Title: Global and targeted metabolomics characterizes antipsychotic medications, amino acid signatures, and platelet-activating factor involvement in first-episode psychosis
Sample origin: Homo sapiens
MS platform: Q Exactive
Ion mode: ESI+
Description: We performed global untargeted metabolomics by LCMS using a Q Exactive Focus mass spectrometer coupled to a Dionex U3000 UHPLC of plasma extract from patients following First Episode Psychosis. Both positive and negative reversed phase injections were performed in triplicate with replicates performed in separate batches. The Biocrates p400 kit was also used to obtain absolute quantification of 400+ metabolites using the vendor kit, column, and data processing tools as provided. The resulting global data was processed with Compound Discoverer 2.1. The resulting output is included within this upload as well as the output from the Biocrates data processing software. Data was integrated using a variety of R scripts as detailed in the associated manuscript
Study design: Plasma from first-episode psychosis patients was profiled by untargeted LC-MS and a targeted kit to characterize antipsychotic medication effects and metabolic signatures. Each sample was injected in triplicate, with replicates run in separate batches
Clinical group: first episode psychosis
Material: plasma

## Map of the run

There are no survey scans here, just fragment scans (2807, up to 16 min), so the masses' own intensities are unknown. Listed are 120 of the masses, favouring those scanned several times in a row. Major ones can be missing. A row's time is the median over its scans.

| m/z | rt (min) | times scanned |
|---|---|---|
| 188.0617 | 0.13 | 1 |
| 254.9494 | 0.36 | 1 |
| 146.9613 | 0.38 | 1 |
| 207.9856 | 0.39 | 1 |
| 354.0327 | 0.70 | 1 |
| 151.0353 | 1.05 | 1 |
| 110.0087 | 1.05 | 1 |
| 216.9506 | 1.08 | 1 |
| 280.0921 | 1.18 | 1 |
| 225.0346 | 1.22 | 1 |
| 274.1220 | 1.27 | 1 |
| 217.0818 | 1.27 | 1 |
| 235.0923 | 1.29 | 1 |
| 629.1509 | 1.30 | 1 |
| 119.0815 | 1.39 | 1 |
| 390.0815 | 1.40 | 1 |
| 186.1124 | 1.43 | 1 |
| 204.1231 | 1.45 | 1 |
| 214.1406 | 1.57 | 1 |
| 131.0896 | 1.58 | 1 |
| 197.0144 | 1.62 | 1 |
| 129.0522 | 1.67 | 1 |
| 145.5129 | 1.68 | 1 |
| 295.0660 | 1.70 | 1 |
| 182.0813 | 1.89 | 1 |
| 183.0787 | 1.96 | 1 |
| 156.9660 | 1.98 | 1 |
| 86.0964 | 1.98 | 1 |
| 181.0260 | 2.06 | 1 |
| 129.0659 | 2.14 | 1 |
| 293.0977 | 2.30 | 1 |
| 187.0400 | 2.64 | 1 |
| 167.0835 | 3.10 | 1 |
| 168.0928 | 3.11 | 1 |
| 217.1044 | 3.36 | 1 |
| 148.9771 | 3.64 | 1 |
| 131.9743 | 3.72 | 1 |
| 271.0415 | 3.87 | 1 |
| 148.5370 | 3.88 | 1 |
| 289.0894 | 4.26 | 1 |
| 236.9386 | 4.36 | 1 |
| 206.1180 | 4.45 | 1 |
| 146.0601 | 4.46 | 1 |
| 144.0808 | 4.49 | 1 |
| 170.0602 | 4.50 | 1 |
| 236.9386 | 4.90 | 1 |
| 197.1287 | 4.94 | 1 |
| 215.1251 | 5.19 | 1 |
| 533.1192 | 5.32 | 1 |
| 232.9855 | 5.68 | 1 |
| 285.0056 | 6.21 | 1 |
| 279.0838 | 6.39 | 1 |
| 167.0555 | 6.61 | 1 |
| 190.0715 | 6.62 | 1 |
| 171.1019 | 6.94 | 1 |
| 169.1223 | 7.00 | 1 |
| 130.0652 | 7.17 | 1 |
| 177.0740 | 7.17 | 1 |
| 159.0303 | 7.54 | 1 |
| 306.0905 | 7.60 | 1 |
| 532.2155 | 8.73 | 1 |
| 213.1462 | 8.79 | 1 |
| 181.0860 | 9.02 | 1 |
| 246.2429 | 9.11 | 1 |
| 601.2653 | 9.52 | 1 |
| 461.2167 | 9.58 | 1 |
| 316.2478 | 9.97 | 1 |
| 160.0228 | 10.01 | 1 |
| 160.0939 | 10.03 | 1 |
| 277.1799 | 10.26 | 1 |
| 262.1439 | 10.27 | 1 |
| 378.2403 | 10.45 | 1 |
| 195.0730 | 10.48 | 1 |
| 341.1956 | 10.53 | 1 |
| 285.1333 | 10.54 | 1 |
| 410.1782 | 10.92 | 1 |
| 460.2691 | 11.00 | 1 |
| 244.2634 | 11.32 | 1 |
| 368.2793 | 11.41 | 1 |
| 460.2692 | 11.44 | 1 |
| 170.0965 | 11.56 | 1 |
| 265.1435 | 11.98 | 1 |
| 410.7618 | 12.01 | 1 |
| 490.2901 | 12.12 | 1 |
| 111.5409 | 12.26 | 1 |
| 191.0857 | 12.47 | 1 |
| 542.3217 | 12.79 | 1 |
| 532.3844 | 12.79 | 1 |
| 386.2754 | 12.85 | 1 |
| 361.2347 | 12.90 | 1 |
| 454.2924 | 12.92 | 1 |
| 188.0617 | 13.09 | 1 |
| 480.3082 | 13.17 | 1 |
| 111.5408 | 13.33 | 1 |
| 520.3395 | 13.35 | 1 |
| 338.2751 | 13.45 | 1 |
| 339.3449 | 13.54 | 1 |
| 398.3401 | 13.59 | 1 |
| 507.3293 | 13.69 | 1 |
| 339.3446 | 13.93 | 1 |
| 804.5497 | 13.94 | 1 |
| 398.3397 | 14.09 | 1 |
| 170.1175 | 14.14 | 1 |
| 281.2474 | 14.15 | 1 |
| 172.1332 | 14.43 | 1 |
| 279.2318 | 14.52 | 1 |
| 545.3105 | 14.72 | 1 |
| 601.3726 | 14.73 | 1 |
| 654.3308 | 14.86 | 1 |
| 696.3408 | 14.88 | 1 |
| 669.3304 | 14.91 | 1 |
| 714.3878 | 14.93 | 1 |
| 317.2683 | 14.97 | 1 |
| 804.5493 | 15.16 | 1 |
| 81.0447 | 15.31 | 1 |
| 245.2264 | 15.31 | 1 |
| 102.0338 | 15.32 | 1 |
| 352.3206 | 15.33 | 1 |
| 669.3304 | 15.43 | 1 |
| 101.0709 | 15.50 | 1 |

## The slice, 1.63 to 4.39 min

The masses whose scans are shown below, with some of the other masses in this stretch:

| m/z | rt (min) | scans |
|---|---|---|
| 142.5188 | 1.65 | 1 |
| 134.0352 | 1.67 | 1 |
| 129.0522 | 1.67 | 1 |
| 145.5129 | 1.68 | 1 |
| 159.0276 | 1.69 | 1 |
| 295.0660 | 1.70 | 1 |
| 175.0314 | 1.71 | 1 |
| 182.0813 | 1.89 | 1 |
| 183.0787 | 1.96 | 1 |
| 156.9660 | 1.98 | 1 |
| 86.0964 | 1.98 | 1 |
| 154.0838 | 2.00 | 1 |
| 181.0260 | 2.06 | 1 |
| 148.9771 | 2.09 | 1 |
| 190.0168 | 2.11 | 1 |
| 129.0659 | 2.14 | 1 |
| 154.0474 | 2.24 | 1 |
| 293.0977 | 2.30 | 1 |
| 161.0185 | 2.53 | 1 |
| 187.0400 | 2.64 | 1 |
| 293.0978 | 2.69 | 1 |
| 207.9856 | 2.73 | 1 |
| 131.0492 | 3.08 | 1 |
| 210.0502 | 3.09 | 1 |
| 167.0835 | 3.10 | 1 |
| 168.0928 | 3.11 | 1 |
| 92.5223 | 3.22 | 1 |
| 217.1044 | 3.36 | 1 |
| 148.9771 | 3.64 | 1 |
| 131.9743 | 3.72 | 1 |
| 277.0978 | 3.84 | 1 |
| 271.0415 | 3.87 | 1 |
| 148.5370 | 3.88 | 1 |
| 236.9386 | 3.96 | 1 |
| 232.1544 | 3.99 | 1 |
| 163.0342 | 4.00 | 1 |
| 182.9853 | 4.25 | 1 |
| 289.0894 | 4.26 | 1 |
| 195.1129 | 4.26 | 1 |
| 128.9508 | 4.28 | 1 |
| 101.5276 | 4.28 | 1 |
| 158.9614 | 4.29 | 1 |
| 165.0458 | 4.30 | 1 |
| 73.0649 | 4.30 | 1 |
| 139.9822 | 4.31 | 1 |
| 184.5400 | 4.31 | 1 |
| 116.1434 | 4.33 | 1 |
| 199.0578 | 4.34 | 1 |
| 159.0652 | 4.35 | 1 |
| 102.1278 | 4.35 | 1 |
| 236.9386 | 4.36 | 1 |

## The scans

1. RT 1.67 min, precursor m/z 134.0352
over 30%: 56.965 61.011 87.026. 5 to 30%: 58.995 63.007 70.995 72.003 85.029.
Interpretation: C5H9O2S+; most likely C5H8O2S as [M+H]+. No structure assigned. The selected precursor is its M+1 isotope peak.

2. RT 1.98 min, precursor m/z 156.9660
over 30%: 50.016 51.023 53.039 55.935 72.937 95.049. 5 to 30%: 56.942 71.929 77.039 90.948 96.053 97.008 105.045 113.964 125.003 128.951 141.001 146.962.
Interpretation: No formula scored well. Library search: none.

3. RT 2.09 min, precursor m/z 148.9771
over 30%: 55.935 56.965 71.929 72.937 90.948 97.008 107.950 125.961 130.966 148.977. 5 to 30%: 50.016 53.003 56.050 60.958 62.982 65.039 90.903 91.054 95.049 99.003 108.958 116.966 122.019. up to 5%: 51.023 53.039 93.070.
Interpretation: Reads as inorganic or metal-containing ion.

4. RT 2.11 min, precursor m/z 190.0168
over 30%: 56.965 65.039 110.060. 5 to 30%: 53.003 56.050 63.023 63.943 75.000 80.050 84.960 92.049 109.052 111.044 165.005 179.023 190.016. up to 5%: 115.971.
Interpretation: C6H8NO4S+; most likely C6H7NO4S as [M+H]+. No structure assigned. This spectrum alone may not be enough to confirm it.
Structure candidates for C6H7NO4S [M+H]+, most likely first:
- 2-Aminophenyl sulfate, Nc1ccccc1OS(=O)(=O)O (12%)
- 4-aminophenyl hydrogen sulfate, Nc1ccc(OS(=O)(=O)O)cc1 (4%)
- something else (84%)
Peaks:
- 190.016 C6H8NO4S+ (precursor)
- 111.044 C6H7O2+ (loss of HNO2S)
- 110.060 C6H8NO+ (loss of SO3)
- 109.052 C6H7NO+•
- 92.049 C6H6N+ (loss of H2O4S)
- 80.050 C5H6N+
- 65.039 C5H5+
- 63.023 C5H3+
- 56.050 C3H6N+
- 53.003 C3HO+

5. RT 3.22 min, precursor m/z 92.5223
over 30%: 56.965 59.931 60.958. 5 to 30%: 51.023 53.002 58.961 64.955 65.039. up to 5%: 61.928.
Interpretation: No formula scored well. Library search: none.

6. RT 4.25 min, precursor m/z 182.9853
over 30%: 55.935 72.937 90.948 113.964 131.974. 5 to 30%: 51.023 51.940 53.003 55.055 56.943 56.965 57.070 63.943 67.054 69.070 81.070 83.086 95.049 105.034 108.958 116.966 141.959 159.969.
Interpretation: Reads as inorganic or metal-containing ion.

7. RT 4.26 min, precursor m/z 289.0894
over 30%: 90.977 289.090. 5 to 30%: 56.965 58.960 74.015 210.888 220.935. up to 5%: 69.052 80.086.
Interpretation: Best ion formula, uncertain: C10H18NaO8+. This spectrum alone may not be enough to confirm it.

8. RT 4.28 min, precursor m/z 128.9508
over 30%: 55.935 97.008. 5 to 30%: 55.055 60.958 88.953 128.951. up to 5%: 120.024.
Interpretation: Likely iron adduct ion: FeC2H3NO2+.

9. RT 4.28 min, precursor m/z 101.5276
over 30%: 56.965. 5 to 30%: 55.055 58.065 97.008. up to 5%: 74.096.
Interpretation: No formula scored well. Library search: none.

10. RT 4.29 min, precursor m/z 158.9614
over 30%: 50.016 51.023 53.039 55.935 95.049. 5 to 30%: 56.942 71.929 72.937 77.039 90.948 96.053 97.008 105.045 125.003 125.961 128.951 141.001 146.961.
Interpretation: Reads as salt cluster ion.

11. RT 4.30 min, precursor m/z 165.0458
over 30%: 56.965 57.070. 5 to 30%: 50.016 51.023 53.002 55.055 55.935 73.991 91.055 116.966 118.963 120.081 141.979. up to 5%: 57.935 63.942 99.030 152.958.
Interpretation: Fragments with one fitting formula: 91.055 C7H7+, 51.023 C4H3+. No formula scored well. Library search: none.

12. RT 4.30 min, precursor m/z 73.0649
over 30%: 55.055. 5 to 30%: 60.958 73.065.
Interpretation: C4H9O+; most likely C4H8O as [M+H]+. No structure assigned.
Structure candidates for C4H8O [M+H]+, most likely first:
- Tetrahydrofuran, C1CCOC1 (34%)
- Butanone, CCC(C)=O (8%)
- 2-methylpropanal, CC(C)C=O (6%)
- Cyclobutanol, OC1CCC1 (3%)
- something else (49%)
Peaks:
- 73.065 C4H9O+ (precursor)
- 55.055 C4H7+ (loss of H2O)

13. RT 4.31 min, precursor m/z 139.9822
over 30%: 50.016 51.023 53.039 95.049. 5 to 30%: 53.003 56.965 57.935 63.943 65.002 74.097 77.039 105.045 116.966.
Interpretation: No formula scored well. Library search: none.

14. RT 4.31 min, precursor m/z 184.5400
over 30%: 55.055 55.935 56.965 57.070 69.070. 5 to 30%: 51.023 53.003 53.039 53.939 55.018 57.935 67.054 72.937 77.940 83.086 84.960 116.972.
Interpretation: No formula scored well. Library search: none.

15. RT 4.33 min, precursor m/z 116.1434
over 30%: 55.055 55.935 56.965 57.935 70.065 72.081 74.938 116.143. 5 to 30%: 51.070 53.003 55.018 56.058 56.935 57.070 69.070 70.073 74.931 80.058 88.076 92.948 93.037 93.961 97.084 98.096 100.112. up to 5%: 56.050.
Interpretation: Neutral losses: C3H9N to 57.070. Fragments with one fitting formula: 100.112 C6H14N+, 72.081 C4H10N+, 57.070 C4H9+. No formula scored well. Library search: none.

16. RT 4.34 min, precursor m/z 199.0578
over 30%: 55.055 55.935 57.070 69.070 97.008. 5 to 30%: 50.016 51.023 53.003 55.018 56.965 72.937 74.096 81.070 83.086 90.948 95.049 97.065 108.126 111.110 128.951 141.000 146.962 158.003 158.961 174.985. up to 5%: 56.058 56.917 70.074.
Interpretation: Fragments with one fitting formula: 97.065 C6H9O+, 69.070 C5H9+, 57.070 C4H9+, 55.055 C4H7+, 55.018 C3H3O+. No formula scored well. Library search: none.

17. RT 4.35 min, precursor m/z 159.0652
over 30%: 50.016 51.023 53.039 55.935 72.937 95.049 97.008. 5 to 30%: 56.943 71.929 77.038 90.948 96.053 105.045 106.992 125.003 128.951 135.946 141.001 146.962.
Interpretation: C7H11O4+; most likely C7H10O4 as [M+H]+. No structure assigned.
Peaks:
- 95.049 C6H7O+ (loss of CH2O2 + H2O)
- 77.038 C6H5+
- 53.039 C4H5+
- 51.023 C4H3+
- 50.016 C4H2+•

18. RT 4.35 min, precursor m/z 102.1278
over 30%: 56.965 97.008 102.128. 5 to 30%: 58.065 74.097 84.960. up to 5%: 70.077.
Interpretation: Best ion formula, uncertain: C6H16N+. Much of the strong signal is not assigned to this ion.

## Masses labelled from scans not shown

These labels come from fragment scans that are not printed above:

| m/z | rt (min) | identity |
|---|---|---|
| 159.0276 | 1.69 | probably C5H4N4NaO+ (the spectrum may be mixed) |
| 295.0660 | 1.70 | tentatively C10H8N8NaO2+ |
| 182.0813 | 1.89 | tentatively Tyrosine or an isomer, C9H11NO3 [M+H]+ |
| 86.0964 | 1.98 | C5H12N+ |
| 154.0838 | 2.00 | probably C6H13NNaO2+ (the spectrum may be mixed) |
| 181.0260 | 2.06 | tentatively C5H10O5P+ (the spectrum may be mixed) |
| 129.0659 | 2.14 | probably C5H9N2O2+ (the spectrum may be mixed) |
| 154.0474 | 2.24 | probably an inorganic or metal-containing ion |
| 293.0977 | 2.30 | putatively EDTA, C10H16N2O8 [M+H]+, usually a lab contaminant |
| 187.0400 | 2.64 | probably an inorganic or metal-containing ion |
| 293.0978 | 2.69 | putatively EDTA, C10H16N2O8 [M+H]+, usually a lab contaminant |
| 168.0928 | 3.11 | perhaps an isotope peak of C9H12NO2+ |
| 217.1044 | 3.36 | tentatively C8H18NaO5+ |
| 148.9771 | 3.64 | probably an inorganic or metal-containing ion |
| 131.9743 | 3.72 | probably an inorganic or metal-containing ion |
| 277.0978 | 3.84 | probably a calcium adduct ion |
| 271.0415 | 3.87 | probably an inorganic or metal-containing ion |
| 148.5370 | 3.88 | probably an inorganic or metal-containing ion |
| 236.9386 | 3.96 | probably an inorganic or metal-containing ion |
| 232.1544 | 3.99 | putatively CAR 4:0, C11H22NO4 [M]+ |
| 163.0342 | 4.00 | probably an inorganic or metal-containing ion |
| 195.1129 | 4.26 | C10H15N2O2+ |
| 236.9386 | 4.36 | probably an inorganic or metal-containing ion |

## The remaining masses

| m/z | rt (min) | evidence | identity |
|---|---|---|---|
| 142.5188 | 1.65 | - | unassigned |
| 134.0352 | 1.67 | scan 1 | perhaps an isotope peak of C5H9O2S+ |
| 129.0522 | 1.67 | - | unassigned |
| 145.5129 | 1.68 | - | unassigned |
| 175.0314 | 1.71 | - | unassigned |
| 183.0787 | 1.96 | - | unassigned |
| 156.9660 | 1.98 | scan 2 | unassigned |
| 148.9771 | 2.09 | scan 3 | probably an inorganic or metal-containing ion |
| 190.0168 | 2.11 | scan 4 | probably C6H7NO4S [M+H]+ |
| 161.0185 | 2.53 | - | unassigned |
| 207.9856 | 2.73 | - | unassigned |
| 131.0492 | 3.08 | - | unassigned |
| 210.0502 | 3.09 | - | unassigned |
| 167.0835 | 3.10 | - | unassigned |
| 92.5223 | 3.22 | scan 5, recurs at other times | unassigned (perhaps background, or a peak's tail) |
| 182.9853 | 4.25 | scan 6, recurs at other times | probably an inorganic or metal-containing ion (perhaps background, or a peak's tail) |
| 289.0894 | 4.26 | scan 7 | tentatively C10H18NaO8+ |
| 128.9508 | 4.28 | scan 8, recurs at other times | probably an iron adduct ion (perhaps background, or a peak's tail) |
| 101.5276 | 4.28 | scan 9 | unassigned |
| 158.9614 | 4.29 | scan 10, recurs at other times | probably a salt cluster ion (perhaps background, or a peak's tail) |
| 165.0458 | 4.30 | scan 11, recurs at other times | unassigned (perhaps background, or a peak's tail) |
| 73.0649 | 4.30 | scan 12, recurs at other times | probably C4H8O [M+H]+ (perhaps background, or a peak's tail) |
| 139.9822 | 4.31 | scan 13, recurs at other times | unassigned (perhaps background, or a peak's tail) |
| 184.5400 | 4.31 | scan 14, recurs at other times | unassigned (perhaps background, or a peak's tail) |
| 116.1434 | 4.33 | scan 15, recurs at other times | unassigned (perhaps background, or a peak's tail) |
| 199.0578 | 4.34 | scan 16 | unassigned |
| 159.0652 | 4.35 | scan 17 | probably C7H10O4 [M+H]+ |
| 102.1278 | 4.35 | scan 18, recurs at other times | tentatively C6H16N+ (the spectrum may be mixed) (perhaps background, or a peak's tail) |